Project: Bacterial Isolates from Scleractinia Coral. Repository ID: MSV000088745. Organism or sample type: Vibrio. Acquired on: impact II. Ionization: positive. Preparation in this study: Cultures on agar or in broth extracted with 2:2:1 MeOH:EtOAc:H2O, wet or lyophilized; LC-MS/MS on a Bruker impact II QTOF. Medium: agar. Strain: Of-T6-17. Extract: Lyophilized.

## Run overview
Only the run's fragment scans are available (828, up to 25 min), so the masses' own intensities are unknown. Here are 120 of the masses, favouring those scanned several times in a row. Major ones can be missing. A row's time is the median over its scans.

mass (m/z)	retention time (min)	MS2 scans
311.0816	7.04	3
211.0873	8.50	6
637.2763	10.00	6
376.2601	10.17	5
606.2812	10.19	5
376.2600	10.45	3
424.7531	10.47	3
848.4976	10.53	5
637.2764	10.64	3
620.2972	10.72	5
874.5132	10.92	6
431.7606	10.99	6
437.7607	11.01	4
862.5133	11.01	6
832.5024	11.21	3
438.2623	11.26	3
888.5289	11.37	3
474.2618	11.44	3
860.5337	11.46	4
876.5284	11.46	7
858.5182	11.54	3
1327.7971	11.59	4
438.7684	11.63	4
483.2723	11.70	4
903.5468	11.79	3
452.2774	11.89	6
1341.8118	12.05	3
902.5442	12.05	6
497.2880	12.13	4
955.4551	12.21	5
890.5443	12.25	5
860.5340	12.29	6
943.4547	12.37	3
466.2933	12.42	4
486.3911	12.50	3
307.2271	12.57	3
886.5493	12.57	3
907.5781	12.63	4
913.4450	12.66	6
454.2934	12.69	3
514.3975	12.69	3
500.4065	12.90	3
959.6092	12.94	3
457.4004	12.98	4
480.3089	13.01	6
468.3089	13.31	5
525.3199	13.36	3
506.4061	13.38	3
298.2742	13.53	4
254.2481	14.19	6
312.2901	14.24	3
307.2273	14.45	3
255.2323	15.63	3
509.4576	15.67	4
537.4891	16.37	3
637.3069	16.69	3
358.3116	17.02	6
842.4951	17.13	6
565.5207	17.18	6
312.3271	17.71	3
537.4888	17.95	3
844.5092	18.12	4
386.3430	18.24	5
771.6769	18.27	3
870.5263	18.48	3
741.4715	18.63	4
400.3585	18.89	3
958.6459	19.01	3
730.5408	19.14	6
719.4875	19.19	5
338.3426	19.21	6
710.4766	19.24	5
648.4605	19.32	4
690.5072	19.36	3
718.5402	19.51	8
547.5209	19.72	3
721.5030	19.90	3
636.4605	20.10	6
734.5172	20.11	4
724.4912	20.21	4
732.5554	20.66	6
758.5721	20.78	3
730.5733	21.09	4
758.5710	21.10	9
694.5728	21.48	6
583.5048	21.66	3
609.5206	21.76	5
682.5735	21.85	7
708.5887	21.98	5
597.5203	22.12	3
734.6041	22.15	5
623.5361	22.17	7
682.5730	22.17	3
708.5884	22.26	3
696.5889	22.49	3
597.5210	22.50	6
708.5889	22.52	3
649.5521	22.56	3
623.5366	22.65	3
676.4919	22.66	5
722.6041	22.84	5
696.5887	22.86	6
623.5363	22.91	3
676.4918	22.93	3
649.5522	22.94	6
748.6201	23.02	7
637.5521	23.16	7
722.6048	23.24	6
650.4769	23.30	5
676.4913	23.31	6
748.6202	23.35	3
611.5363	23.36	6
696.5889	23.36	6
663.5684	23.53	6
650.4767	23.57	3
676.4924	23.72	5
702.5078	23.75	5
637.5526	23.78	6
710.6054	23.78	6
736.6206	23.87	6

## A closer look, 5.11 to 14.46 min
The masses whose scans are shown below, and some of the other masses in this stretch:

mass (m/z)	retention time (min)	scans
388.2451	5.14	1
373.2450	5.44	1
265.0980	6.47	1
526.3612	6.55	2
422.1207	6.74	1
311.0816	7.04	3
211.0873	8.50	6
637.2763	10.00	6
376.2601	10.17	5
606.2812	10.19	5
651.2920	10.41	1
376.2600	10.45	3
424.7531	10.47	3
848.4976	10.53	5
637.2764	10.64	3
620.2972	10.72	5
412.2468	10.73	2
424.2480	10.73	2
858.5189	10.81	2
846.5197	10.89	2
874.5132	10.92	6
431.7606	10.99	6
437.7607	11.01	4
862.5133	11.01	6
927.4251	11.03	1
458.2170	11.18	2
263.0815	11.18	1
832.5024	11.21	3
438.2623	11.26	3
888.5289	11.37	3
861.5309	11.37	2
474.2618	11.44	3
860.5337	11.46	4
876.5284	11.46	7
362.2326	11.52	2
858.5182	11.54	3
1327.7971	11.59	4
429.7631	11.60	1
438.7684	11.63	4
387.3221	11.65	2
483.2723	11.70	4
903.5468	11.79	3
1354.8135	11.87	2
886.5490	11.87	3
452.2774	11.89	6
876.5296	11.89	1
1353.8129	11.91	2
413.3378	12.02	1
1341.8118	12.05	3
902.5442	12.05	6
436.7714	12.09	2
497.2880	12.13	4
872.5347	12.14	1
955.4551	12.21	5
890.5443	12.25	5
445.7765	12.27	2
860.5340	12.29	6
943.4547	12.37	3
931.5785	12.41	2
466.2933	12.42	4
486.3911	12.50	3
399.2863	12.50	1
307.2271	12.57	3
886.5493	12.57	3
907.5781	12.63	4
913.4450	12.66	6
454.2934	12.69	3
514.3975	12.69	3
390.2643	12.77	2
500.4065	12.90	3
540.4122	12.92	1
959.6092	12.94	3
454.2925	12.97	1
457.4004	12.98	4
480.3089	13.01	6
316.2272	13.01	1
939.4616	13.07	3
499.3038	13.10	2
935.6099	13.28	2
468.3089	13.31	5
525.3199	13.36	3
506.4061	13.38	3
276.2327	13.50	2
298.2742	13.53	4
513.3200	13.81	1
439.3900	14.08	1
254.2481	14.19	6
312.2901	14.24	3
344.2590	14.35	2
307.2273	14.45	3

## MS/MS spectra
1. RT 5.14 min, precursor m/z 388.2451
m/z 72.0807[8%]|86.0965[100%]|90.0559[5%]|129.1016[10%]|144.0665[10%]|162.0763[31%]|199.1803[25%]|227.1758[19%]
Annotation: C18H34N3O6+; most likely C18H33N3O6 as [M+H]+. No structure assigned.
Peak formulas, by exact mass:
m/z 72.0807 C4H10N+
m/z 86.0965 C5H12N+
m/z 90.0559 C3H8NO2+
m/z 129.1016 C6H13N2O+
m/z 162.0763 C6H12NO4+
m/z 199.1803 C11H23N2O+
m/z 227.1758 C12H23N2O2+

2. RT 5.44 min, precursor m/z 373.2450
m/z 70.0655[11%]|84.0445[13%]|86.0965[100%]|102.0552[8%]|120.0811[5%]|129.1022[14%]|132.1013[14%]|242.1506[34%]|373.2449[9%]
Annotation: C17H33N4O5+; most likely C17H32N4O5 as [M+H]+. No structure assigned.
Peak formulas, by exact mass:
m/z 70.0655 C4H8N+
m/z 84.0445 C4H6NO+
m/z 86.0965 C5H12N+
m/z 102.0552 C4H8NO2+
m/z 120.0811 C8H10N+
m/z 129.1022 C6H13N2O+
m/z 132.1013 C6H14NO2+
m/z 242.1506 C11H20N3O3+
m/z 373.2449 precursor

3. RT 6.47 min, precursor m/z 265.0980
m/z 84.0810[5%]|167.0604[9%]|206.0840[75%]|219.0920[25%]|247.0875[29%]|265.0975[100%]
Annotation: C16H13N2O2+; most likely C16H12N2O2 as [M+H]+. No structure assigned.
Peak formulas, by exact mass:
m/z 167.0604 C11H7N2+ (C5H6O2 lost)
m/z 206.0840 C14H10N2+•
m/z 219.0920 C15H11N2+ (CH2O2 lost)
m/z 247.0875 C16H11N2O+ (H2O lost)
m/z 265.0975 precursor
Candidates for C16H12N2O2 [M+H]+, with the chance of each:
Perlolyrine, OCc1ccc(-c2nccc3c2[nH]c2ccccc23)o1, p=45%
[2-(9H-pyrido[3,4-b]indol-1-yl)furan-3-yl]methanol, OCc1ccoc1-c1nccc2c1[nH]c1ccccc12, p=20%
OCc1ccc(-c2nccc3[nH]c4ccccc4c23)o1, p=5%
not listed, p=30%

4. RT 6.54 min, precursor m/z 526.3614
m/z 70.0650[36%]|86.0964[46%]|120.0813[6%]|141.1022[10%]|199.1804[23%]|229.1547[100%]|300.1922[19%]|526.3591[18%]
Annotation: C26H48N5O6+; most likely C26H47N5O6 as [M+H]+. No structure assigned. Class: Polypeptides.
Peak formulas, by exact mass:
m/z 70.0650 C4H8N+
m/z 86.0964 C5H12N+
m/z 120.0813 C8H10N+
m/z 141.1022 C7H13N2O+
m/z 199.1804 C11H23N2O+
m/z 229.1547 C11H21N2O3+
m/z 300.1922 C14H26N3O4+
m/z 526.3591 precursor

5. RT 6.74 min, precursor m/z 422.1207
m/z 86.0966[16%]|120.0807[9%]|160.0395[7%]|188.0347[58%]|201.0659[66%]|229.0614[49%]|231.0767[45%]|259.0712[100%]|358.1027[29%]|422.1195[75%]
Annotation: C18H20N3O9+; most likely C18H19N3O9 as [M+H]+. No structure assigned.
Peak formulas, by exact mass:
m/z 86.0966 C5H12N+
m/z 120.0807 C8H10N+
m/z 160.0395 C9H6NO2+
m/z 188.0347 C10H6NO3+
m/z 201.0659 C11H9N2O2+
m/z 229.0614 C12H9N2O3+
m/z 231.0767 C12H11N2O3+
m/z 259.0712 C13H11N2O4+
m/z 358.1027 C17H16N3O6+ (CH2O2 + H2O lost)
m/z 422.1195 precursor

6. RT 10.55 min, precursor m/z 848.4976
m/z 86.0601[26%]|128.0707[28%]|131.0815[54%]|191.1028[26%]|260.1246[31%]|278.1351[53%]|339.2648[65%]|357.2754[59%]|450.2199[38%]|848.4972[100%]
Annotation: C38H70N7O14+; most likely C38H69N7O14 as [M+H]+. No structure assigned.
Peak formulas, by exact mass:
m/z 86.0601 C4H8NO+
m/z 128.0707 C6H10NO2+
m/z 131.0815 C5H11N2O2+
m/z 191.1028 C7H15N2O4+
m/z 339.2648 C19H35N2O3+
m/z 848.4972 precursor
Candidates for C38H69N7O14 [M+H]+, with the chance of each:
CCCCCCCCCCCC(O)CC(=O)NC(CCCN(O)C(C)=O)C(=O)NC(CCCN(O)C(C)=O)C(=O)NC(CO)C(=O)NC(CCCN(O)C(C)=O)C(=O)O (in silico), p=20%
not listed, p=80%

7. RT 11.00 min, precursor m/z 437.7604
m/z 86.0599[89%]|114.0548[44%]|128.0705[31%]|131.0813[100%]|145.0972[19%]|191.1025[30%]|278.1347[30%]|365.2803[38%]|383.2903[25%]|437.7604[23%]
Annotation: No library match. No formula scored well. Low-mass fragments fit 145.0972 C6H13N2O2+, 131.0813 C5H11N2O2+, 128.0705 C6H10NO2+, 114.0548 C5H8NO2+, 86.0599 C4H8NO+.

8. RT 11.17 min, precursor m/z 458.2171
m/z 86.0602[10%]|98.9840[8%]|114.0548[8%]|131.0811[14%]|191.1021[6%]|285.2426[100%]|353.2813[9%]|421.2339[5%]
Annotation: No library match. No formula scored well. Low-mass fragments fit 131.0811 C5H11N2O2+, 114.0548 C5H8NO2+, 86.0602 C4H8NO+.

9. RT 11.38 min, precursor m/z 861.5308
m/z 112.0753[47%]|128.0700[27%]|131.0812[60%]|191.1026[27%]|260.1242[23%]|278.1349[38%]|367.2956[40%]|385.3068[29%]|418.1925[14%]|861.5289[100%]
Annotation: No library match. No formula scored well. Low-mass fragments fit 131.0812 C5H11N2O2+, 112.0753 C6H10NO+.

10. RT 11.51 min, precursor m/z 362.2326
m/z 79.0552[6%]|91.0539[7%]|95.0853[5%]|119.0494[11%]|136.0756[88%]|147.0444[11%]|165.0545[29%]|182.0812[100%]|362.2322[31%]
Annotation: C21H32NO4+; most likely C21H31NO4 as [M+H]+. No structure assigned. Class: Carboxylic acids and derivatives.
Peak formulas, by exact mass:
m/z 91.0539 C7H7+
m/z 95.0853 C7H11+
m/z 119.0494 C8H7O+
m/z 136.0756 C8H10NO+
m/z 147.0444 C9H7O2+
m/z 165.0545 C9H9O3+
m/z 182.0812 C9H12NO3+
m/z 362.2322 precursor

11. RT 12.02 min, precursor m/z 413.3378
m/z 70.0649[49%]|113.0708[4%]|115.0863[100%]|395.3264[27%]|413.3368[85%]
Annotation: C23H45N2O4+; most likely C23H44N2O4 as [M+H]+. No structure assigned. Class: Carboxylic acids and derivatives.
Peak formulas, by exact mass:
m/z 70.0649 C4H8N+
m/z 113.0708 C5H9N2O+
m/z 115.0863 C5H11N2O+
m/z 395.3264 C23H43N2O3+ (H2O lost)
m/z 413.3368 precursor

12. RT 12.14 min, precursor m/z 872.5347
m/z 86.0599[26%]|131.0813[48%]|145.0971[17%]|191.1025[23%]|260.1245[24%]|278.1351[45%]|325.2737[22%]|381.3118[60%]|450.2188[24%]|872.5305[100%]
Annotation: Ion formula C41H74N7O13+; adduct and structure open.
Peak formulas, by exact mass:
m/z 86.0599 C4H8NO+
m/z 131.0813 C5H11N2O2+
m/z 145.0971 C6H13N2O2+
m/z 191.1025 C7H15N2O4+
m/z 325.2737 C20H37O3+
m/z 381.3118 C22H41N2O3+
m/z 872.5305 precursor

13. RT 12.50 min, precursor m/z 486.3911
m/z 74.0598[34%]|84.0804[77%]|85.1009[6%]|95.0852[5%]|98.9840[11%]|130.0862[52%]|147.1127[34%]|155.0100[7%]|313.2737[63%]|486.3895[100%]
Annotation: C26H52N3O5+; most likely C26H51N3O5 as [M+H]+. No structure assigned. Class: Carboxylic acids and derivatives.
Peak formulas, by exact mass:
m/z 74.0598 C3H8NO+
m/z 84.0804 C5H10N+
m/z 85.1009 C6H13+
m/z 95.0852 C7H11+
m/z 130.0862 C6H12NO2+
m/z 147.1127 C6H15N2O2+
m/z 313.2737 C19H37O3+
m/z 486.3895 precursor
Candidates for C26H51N3O5 [M+H]+, with the chance of each:
CCCCCCCCCCCCCCCC(=O)NC(CCCCN)C(=O)NC(C(=O)O)C(C)O, p=17%
CCCCCCCCCCCCCCCC(=O)NC(C(=O)NC(CCCCN)C(=O)O)C(C)O (in silico), p=7%
CCCCCCCCCCCCCCCC(=O)OC(C)C(N)C(=O)NC(CCCCN)C(=O)O (in silico), p=5%
not listed, p=71%

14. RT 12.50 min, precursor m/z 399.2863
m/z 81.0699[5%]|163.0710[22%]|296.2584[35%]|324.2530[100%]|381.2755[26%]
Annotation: C21H39N2O5+; most likely C21H38N2O5 as [M+H]+. No structure assigned. Class: Carboxylic acids and derivatives.
Peak formulas, by exact mass:
m/z 81.0699 C6H9+
m/z 163.0710 C5H11N2O4+
m/z 296.2584 C18H34NO2+
m/z 324.2530 C19H34NO3+ (C2H5NO2 lost)
m/z 381.2755 C21H37N2O4+ (H2O lost)

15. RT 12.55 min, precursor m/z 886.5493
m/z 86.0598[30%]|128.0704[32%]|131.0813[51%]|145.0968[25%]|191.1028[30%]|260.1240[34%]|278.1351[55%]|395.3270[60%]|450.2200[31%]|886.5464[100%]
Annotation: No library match. No formula scored well. Low-mass fragments fit 145.0968 C6H13N2O2+, 131.0813 C5H11N2O2+, 128.0704 C6H10NO2+, 86.0598 C4H8NO+.

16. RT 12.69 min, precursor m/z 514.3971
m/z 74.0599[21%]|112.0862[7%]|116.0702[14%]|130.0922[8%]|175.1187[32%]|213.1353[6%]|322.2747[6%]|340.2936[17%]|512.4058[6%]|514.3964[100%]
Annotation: C26H52N5O5+; most likely C26H51N5O5 as [M+H]+. No structure assigned.
Peak formulas, by exact mass:
m/z 74.0599 C3H8NO+
m/z 112.0862 C5H10N3+
m/z 116.0702 C5H10NO2+
m/z 175.1187 C6H15N4O2+
m/z 213.1353 C9H17N4O2+
m/z 322.2747 C20H36NO2+
m/z 514.3964 precursor
Candidates for C26H51N5O5 [M+H]+, with the chance of each:
CCCCCCCCCCCCCCCC(=O)NC(CCCNC(=N)N)C(=O)NC(C(=O)O)C(C)O (in silico), p=11%
CCCCCCCCCCCCCCCC(=O)NC(C(=O)NC(CCCNC(=N)N)C(=O)O)C(C)O (in silico), p=8%
not listed, p=81%

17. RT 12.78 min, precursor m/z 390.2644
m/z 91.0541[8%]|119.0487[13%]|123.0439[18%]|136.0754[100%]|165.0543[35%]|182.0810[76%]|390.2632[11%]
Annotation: A weak lead: FA 14:1 amide of tyrosine, C23H35NO4, [M+H]+.
Peak formulas, by exact mass:
m/z 91.0541 C7H7+
m/z 119.0487 C8H7O+
m/z 123.0439 C7H7O2+
m/z 136.0754 C8H10NO+
m/z 165.0543 C9H9O3+
m/z 182.0810 C9H12NO3+
m/z 390.2632 precursor

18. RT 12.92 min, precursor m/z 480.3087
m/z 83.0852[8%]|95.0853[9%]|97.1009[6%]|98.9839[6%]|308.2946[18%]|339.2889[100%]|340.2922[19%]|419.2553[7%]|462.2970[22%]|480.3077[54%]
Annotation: Lipid: LPE 18:1 (C23H46NO7P, [M+H]+).
Peak formulas, by exact mass:
m/z 83.0852 C6H11+
m/z 95.0853 C7H11+
m/z 97.1009 C7H13+
m/z 98.9839 H4O4P+
m/z 308.2946 C20H38NO+
m/z 339.2889 C21H39O3+
m/z 419.2553 C21H40O6P+ (C2H7NO lost)
m/z 462.2970 C23H45NO6P+ (H2O lost)
m/z 480.3077 precursor

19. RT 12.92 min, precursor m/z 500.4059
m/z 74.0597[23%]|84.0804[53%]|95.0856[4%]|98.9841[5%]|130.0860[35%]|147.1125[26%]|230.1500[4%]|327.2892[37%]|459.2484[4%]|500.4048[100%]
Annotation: C27H54N3O5+; most likely C27H53N3O5 as [M+H]+. No structure assigned.
Peak formulas, by exact mass:
m/z 74.0597 C3H8NO+
m/z 84.0804 C5H10N+
m/z 95.0856 C7H11+
m/z 130.0860 C6H12NO2+
m/z 147.1125 C6H15N2O2+
m/z 230.1500 C10H20N3O3+
m/z 327.2892 C20H39O3+
m/z 500.4048 precursor
Candidates for C27H53N3O5 [M+H]+, with the chance of each:
CCCCCCCCCCCCCCCCC(=O)NC(C(=O)NC(CCCCN)C(=O)O)C(C)O (in silico), p=11%
CCCCCCCCCCCCCCCCC(=O)NC(CCCCN)C(=O)NC(C(=O)O)C(C)O (in silico), p=3%
not listed, p=86%

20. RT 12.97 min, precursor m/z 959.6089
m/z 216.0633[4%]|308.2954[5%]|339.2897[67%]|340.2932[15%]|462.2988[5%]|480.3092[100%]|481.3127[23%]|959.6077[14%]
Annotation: Elutes with scan 18, and together they fit one molecule, C23H46NO7P, as [M+H]+ there and [2M+H]+ here. That would make the ion C46H93N2O14P2+.
Peak formulas, by exact mass:
m/z 216.0633 C5H15NO6P+
m/z 308.2954 C20H38NO+
m/z 339.2897 C21H39O3+
m/z 959.6077 precursor

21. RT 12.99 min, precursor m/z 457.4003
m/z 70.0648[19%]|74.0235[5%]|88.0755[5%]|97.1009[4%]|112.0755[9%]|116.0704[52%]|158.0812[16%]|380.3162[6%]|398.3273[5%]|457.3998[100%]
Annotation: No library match. Tentative formulas, best first: C26H53N2O4+ 0.77. The first would be C26H52N2O4 as [M+H]+. Assuming C26H53N2O4+: assigned product ions: 398.3273 C23H44NO4+, 380.3162 C23H42NO3+, 158.0812 C7H12NO3+, 116.0704 C5H10NO2+, 112.0755 C6H10NO+, 97.1009 C7H13+, 88.0755 C4H10NO+, 74.0235 C2H4NO2+, 70.0648 C4H8N+.

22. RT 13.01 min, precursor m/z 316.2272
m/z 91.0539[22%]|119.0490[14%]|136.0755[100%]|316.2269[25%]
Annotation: Ion formula C20H30NO2+; adduct and structure open.
Peak formulas, by exact mass:
m/z 91.0539 C7H7+
m/z 119.0490 C8H7O+
m/z 136.0755 C8H10NO+
m/z 316.2269 precursor

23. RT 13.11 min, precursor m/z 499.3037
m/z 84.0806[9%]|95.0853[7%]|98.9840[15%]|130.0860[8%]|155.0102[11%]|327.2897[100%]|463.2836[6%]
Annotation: A weak lead: LPG 17:0, C23H47O9P, [M+H]+.
Peak formulas, by exact mass:
m/z 95.0853 C7H11+
m/z 98.9840 H4O4P+
m/z 155.0102 C3H8O5P+
m/z 327.2897 C20H39O3+
m/z 463.2836 C23H44O7P+ (2 H2O lost)

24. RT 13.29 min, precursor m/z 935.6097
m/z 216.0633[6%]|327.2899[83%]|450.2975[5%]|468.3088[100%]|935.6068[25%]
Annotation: Ion formula C44H93N2O14P2+; adduct and structure open. Class: Glycerophospholipids.
Peak formulas, by exact mass:
m/z 216.0633 C5H15NO6P+
m/z 327.2899 C20H39O3+
m/z 450.2975 C22H45NO6P+
m/z 935.6068 precursor

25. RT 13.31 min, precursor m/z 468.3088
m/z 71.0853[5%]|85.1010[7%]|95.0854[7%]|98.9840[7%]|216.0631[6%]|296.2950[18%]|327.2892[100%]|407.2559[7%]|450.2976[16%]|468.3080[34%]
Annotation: lysophosphatidylethanolamine; LPE 17:0; C22H46NO7P; [M+H]+. Branching and the place of the chain on the backbone are not determined.
Peak formulas, by exact mass:
m/z 71.0853 C5H11+
m/z 85.1010 C6H13+
m/z 95.0854 C7H11+
m/z 98.9840 H4O4P+
m/z 216.0631 C5H15NO6P+
m/z 296.2950 C19H38NO+
m/z 327.2892 C20H39O3+
m/z 407.2559 C20H40O6P+ (C2H7NO lost)
m/z 450.2976 C22H45NO6P+ (H2O lost)
m/z 468.3080 precursor

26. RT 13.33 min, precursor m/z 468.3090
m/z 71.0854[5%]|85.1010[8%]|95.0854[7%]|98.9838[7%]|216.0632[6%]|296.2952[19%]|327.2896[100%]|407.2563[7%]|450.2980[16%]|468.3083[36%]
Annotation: Level 3: LPE 17:0 | C22H46NO7P | [M+H]+.
Peak formulas, by exact mass:
m/z 71.0854 C5H11+
m/z 85.1010 C6H13+
m/z 95.0854 C7H11+
m/z 98.9838 H4O4P+
m/z 216.0632 C5H15NO6P+
m/z 296.2952 C19H38NO+
m/z 327.2896 C20H39O3+
m/z 407.2563 C20H40O6P+ (C2H7NO lost)
m/z 450.2980 C22H45NO6P+ (H2O lost)
m/z 468.3083 precursor

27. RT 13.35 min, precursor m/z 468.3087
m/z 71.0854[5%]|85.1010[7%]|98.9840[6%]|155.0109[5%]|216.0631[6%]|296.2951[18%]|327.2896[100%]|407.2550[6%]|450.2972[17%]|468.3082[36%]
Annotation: lysophosphatidylethanolamine; LPE 17:0; C22H46NO7P; [M+H]+.
Peak formulas, by exact mass:
m/z 71.0854 C5H11+
m/z 85.1010 C6H13+
m/z 98.9840 H4O4P+
m/z 155.0109 C3H8O5P+
m/z 216.0631 C5H15NO6P+
m/z 296.2951 C19H38NO+
m/z 327.2896 C20H39O3+
m/z 407.2550 C20H40O6P+ (C2H7NO lost)
m/z 450.2972 C22H45NO6P+ (H2O lost)
m/z 468.3082 precursor

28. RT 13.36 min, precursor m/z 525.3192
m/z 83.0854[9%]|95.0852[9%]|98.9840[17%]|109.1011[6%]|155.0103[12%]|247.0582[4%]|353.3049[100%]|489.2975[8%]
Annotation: A weak lead: LPG 19:1, C25H49O9P, [M+H]+.
Peak formulas, by exact mass:
m/z 83.0854 C6H11+
m/z 95.0852 C7H11+
m/z 98.9840 H4O4P+
m/z 109.1011 C8H13+
m/z 155.0103 C3H8O5P+
m/z 247.0582 C6H16O8P+
m/z 353.3049 C22H41O3+
m/z 489.2975 C25H46O7P+ (2 H2O lost)

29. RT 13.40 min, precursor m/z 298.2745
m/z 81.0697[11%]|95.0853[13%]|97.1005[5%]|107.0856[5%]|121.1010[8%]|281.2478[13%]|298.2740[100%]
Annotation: Ion formula C18H36NO2+; adduct and structure open.
Peak formulas, by exact mass:
m/z 81.0697 C6H9+
m/z 95.0853 C7H11+
m/z 97.1005 C7H13+
m/z 107.0856 C8H11+
m/z 121.1010 C9H13+
m/z 281.2478 C18H33O2+ (NH3 lost)
m/z 298.2740 precursor

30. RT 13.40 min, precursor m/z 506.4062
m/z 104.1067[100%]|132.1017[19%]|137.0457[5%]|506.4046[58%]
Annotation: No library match. Tentative formulas, best first: C27H56NO7+ 0.81. Low-mass fragments fit 132.1017 C6H14NO2+, 104.1067 C5H14NO+. Often a marker: 104.1067 (choline); isomers are possible.

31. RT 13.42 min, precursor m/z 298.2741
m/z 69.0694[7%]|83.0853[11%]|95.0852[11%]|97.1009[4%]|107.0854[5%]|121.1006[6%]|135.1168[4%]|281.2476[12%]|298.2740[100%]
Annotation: Ion formula C18H36NO2+; adduct and structure open. Class: Organonitrogen compounds.
Peak formulas, by exact mass:
m/z 69.0694 C5H9+
m/z 83.0853 C6H11+
m/z 95.0852 C7H11+
m/z 97.1009 C7H13+
m/z 107.0854 C8H11+
m/z 121.1006 C9H13+
m/z 135.1168 C10H15+
m/z 281.2476 C18H33O2+ (NH3 lost)
m/z 298.2740 precursor

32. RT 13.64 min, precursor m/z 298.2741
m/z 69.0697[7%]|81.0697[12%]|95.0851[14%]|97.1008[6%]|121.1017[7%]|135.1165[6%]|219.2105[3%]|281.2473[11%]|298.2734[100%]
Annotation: Ion formula C18H36NO2+; adduct and structure open.
Peak formulas, by exact mass:
m/z 69.0697 C5H9+
m/z 81.0697 C6H9+
m/z 95.0851 C7H11+
m/z 97.1008 C7H13+
m/z 121.1017 C9H13+
m/z 135.1165 C10H15+
m/z 219.2105 C16H27+
m/z 281.2473 C18H33O2+ (NH3 lost)
m/z 298.2734 precursor

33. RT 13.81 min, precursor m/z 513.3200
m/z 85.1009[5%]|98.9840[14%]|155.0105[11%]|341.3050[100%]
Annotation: A weak lead: LPG 18:0, C24H49O9P, [M+H]+.
Peak formulas, by exact mass:
m/z 85.1009 C6H13+
m/z 98.9840 H4O4P+
m/z 155.0105 C3H8O5P+
m/z 341.3050 C21H41O3+

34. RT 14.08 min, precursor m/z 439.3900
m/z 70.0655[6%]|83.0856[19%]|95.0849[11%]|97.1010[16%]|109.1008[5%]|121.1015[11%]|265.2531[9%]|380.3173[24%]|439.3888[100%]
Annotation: Best ion formula, uncertain: C26H51N2O3+.
Peak formulas, by exact mass:
m/z 70.0655 C4H8N+
m/z 83.0856 C6H11+
m/z 95.0849 C7H11+
m/z 97.1010 C7H13+
m/z 109.1008 C8H13+
m/z 121.1015 C9H13+
m/z 265.2531 C18H33O+
m/z 380.3173 C23H42NO3+ (C3H9N lost)
m/z 439.3888 precursor

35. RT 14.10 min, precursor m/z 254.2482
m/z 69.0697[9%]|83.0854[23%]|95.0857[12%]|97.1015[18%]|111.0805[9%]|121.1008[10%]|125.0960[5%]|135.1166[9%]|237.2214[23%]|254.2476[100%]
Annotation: Ion formula C16H32NO+; adduct and structure open.
Peak formulas, by exact mass:
m/z 69.0697 C5H9+
m/z 83.0854 C6H11+
m/z 95.0857 C7H11+
m/z 97.1015 C7H13+
m/z 111.0805 C7H11O+
m/z 121.1008 C9H13+
m/z 125.0960 C8H13O+
m/z 135.1166 C10H15+
m/z 237.2214 C16H29O+ (NH3 lost)
m/z 254.2476 precursor

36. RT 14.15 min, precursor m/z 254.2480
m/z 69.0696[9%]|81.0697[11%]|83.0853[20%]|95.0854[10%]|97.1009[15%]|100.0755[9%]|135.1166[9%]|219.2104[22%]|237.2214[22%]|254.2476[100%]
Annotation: Ion formula C16H32NO+; adduct and structure open. Class: Fatty Acyls.
Peak formulas, by exact mass:
m/z 69.0696 C5H9+
m/z 81.0697 C6H9+
m/z 83.0853 C6H11+
m/z 95.0854 C7H11+
m/z 97.1009 C7H13+
m/z 100.0755 C5H10NO+
m/z 135.1166 C10H15+
m/z 219.2104 C16H27+ (H2O + NH3 lost)
m/z 237.2214 C16H29O+ (NH3 lost)
m/z 254.2476 precursor

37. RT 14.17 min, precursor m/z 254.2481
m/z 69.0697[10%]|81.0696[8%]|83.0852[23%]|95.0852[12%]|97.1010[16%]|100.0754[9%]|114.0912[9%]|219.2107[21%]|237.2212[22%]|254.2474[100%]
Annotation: Ion formula C16H32NO+; adduct and structure open. Class: Fatty Acyls.
Peak formulas, by exact mass:
m/z 69.0697 C5H9+
m/z 81.0696 C6H9+
m/z 83.0852 C6H11+
m/z 95.0852 C7H11+
m/z 97.1010 C7H13+
m/z 100.0754 C5H10NO+
m/z 114.0912 C6H12NO+
m/z 219.2107 C16H27+ (H2O + NH3 lost)
m/z 237.2212 C16H29O+ (NH3 lost)
m/z 254.2474 precursor

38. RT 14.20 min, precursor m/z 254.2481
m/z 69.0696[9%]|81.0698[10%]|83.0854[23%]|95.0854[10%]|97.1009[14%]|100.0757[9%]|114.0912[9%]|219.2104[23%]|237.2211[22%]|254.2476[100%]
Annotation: C16H32NO+; most likely C16H31NO as [M+H]+. No structure assigned.
Peak formulas, by exact mass:
m/z 69.0696 C5H9+
m/z 81.0698 C6H9+
m/z 83.0854 C6H11+
m/z 95.0854 C7H11+
m/z 97.1009 C7H13+
m/z 100.0757 C5H10NO+
m/z 114.0912 C6H12NO+
m/z 219.2104 C16H27+ (H2O + NH3 lost)
m/z 237.2211 C16H29O+ (NH3 lost)
m/z 254.2476 precursor

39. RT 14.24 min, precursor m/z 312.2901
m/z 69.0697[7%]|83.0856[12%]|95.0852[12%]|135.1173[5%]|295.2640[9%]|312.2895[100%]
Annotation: Ion formula C19H38NO2+; adduct and structure open.
Peak formulas, by exact mass:
m/z 69.0697 C5H9+
m/z 83.0856 C6H11+
m/z 95.0852 C7H11+
m/z 135.1173 C10H15+
m/z 295.2640 C19H35O2+ (NH3 lost)
m/z 312.2895 precursor

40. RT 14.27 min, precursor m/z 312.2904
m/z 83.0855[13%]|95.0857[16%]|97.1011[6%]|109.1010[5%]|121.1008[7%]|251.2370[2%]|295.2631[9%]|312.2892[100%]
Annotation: Ion formula C19H38NO2+; adduct and structure open.
Peak formulas, by exact mass:
m/z 83.0855 C6H11+
m/z 95.0857 C7H11+
m/z 97.1011 C7H13+
m/z 109.1010 C8H13+
m/z 121.1008 C9H13+
m/z 251.2370 C17H31O+ (C2H7NO lost)
m/z 295.2631 C19H35O2+ (NH3 lost)
m/z 312.2892 precursor

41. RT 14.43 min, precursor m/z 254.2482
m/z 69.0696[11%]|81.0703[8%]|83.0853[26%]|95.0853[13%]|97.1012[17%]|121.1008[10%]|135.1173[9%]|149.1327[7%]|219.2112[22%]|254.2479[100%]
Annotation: Ion formula C16H32NO+; adduct and structure open.
Peak formulas, by exact mass:
m/z 69.0696 C5H9+
m/z 81.0703 C6H9+
m/z 83.0853 C6H11+
m/z 95.0853 C7H11+
m/z 97.1012 C7H13+
m/z 121.1008 C9H13+
m/z 135.1173 C10H15+
m/z 219.2112 C16H27+ (H2O + NH3 lost)
m/z 254.2479 precursor

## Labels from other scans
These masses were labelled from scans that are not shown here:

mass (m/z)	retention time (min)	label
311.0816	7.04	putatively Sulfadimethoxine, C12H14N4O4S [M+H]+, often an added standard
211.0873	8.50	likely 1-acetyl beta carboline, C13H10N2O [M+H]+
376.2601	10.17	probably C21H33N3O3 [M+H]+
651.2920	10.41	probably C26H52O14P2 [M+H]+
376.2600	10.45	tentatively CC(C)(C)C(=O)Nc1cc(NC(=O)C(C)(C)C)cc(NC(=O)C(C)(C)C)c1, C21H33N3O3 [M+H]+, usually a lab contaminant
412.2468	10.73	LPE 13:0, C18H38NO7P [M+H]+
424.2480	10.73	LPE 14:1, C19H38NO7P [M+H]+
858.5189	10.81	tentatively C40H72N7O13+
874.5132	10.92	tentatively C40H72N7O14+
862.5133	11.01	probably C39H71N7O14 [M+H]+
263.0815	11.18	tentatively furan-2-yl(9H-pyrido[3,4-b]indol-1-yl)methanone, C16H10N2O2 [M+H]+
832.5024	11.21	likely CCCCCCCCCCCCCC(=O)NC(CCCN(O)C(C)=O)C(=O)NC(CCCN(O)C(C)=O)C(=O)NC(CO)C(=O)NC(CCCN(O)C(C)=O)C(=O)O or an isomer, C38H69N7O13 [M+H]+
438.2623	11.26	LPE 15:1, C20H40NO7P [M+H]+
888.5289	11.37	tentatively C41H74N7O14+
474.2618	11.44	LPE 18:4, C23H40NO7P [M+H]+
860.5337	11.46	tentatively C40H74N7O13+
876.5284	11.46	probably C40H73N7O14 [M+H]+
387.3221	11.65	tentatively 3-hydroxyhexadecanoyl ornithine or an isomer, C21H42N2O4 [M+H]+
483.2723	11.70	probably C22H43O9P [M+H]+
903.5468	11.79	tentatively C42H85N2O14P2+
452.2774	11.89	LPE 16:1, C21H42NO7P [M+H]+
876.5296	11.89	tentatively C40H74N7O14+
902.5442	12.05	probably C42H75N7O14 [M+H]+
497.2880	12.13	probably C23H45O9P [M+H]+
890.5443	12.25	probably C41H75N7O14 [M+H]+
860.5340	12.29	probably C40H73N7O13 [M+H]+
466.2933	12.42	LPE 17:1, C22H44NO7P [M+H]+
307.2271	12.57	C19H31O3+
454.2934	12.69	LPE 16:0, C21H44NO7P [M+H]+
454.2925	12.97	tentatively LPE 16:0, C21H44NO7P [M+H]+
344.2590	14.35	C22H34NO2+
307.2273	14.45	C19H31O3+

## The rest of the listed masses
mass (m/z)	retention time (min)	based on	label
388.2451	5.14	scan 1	probably C18H33N3O6 [M+H]+
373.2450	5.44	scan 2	probably C17H32N4O5 [M+H]+
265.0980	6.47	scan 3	probably C16H12N2O2 [M+H]+
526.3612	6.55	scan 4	probably C26H47N5O6 [M+H]+
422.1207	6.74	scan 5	probably C18H19N3O9 [M+H]+
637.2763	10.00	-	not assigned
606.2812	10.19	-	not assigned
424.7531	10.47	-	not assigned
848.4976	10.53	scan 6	probably C38H69N7O14 [M+H]+
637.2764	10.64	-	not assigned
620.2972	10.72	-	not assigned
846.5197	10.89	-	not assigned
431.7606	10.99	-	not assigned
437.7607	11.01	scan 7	not assigned
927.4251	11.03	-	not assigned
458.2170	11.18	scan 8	not assigned
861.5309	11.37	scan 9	not assigned
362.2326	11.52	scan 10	probably C21H31NO4 [M+H]+
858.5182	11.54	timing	probably [M+H-H2O]+ of the molecule that gives 876.5284 (C40H73N7O14)
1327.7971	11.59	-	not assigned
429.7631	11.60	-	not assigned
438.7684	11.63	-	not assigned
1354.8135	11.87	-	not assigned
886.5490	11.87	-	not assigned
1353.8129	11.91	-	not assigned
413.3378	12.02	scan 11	probably C23H44N2O4 [M+H]+
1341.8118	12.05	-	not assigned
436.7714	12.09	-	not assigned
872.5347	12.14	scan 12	C41H74N7O13+
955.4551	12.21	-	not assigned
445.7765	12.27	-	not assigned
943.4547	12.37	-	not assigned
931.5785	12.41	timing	probably [2M+H]+ of the molecule that gives 466.2933 (LPE 17:1)
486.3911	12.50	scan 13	probably C26H51N3O5 [M+H]+
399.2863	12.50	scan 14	probably C21H38N2O5 [M+H]+
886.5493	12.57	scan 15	not assigned
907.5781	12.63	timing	probably [2M+H]+ of the molecule that gives 454.2934 (LPE 16:0)
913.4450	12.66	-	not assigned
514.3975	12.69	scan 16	probably C26H51N5O5 [M+H]+
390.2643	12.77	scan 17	tentatively FA 14:1 amide of tyrosine, C23H35NO4 [M+H]+
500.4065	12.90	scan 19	probably C27H53N3O5 [M+H]+
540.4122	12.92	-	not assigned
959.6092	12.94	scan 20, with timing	probably [2M+H]+ of the molecule that gives 480.3089 (LPE 18:1)
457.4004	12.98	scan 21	not assigned
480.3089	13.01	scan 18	LPE 18:1, C23H46NO7P [M+H]+
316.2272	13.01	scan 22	C20H30NO2+
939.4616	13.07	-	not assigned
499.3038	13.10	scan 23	tentatively LPG 17:0, C23H47O9P [M+H]+
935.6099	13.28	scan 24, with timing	probably [2M+H]+ of the molecule that gives 468.3089 (LPE 17:0)
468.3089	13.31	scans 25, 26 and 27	LPE 17:0, C22H46NO7P [M+H]+
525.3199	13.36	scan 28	tentatively LPG 19:1, C25H49O9P [M+H]+
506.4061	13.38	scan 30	not assigned
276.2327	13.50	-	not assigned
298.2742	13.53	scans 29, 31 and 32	C18H36NO2+
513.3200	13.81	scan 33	tentatively LPG 18:0, C24H49O9P [M+H]+
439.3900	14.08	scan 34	tentatively C26H51N2O3+
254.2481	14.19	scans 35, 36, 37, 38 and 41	probably C16H31NO [M+H]+
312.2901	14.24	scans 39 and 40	C19H38NO2+

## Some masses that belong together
- At 11.46 min, 2 masses probably come from one molecule, C40H73N7O14: 876.5284 [M+H]+ and 858.5182 [M+H-H2O]+.
- At 12.42 min, 2 masses probably come from one molecule, LPE 17:1 (C22H44NO7P): 466.2933 [M+H]+ and 931.5785 [2M+H]+.
- At 12.69 min, 2 masses probably come from one molecule, LPE 16:0 (C21H44NO7P): 454.2934 [M+H]+ and 907.5781 [2M+H]+.
- At 13.01 min, 2 masses probably come from one molecule, LPE 18:1 (C23H46NO7P): 480.3089 [M+H]+ and 959.6092 [2M+H]+.
- At 13.31 min, 2 masses probably come from one molecule, LPE 17:0 (C22H46NO7P): 468.3089 [M+H]+ and 935.6099 [2M+H]+.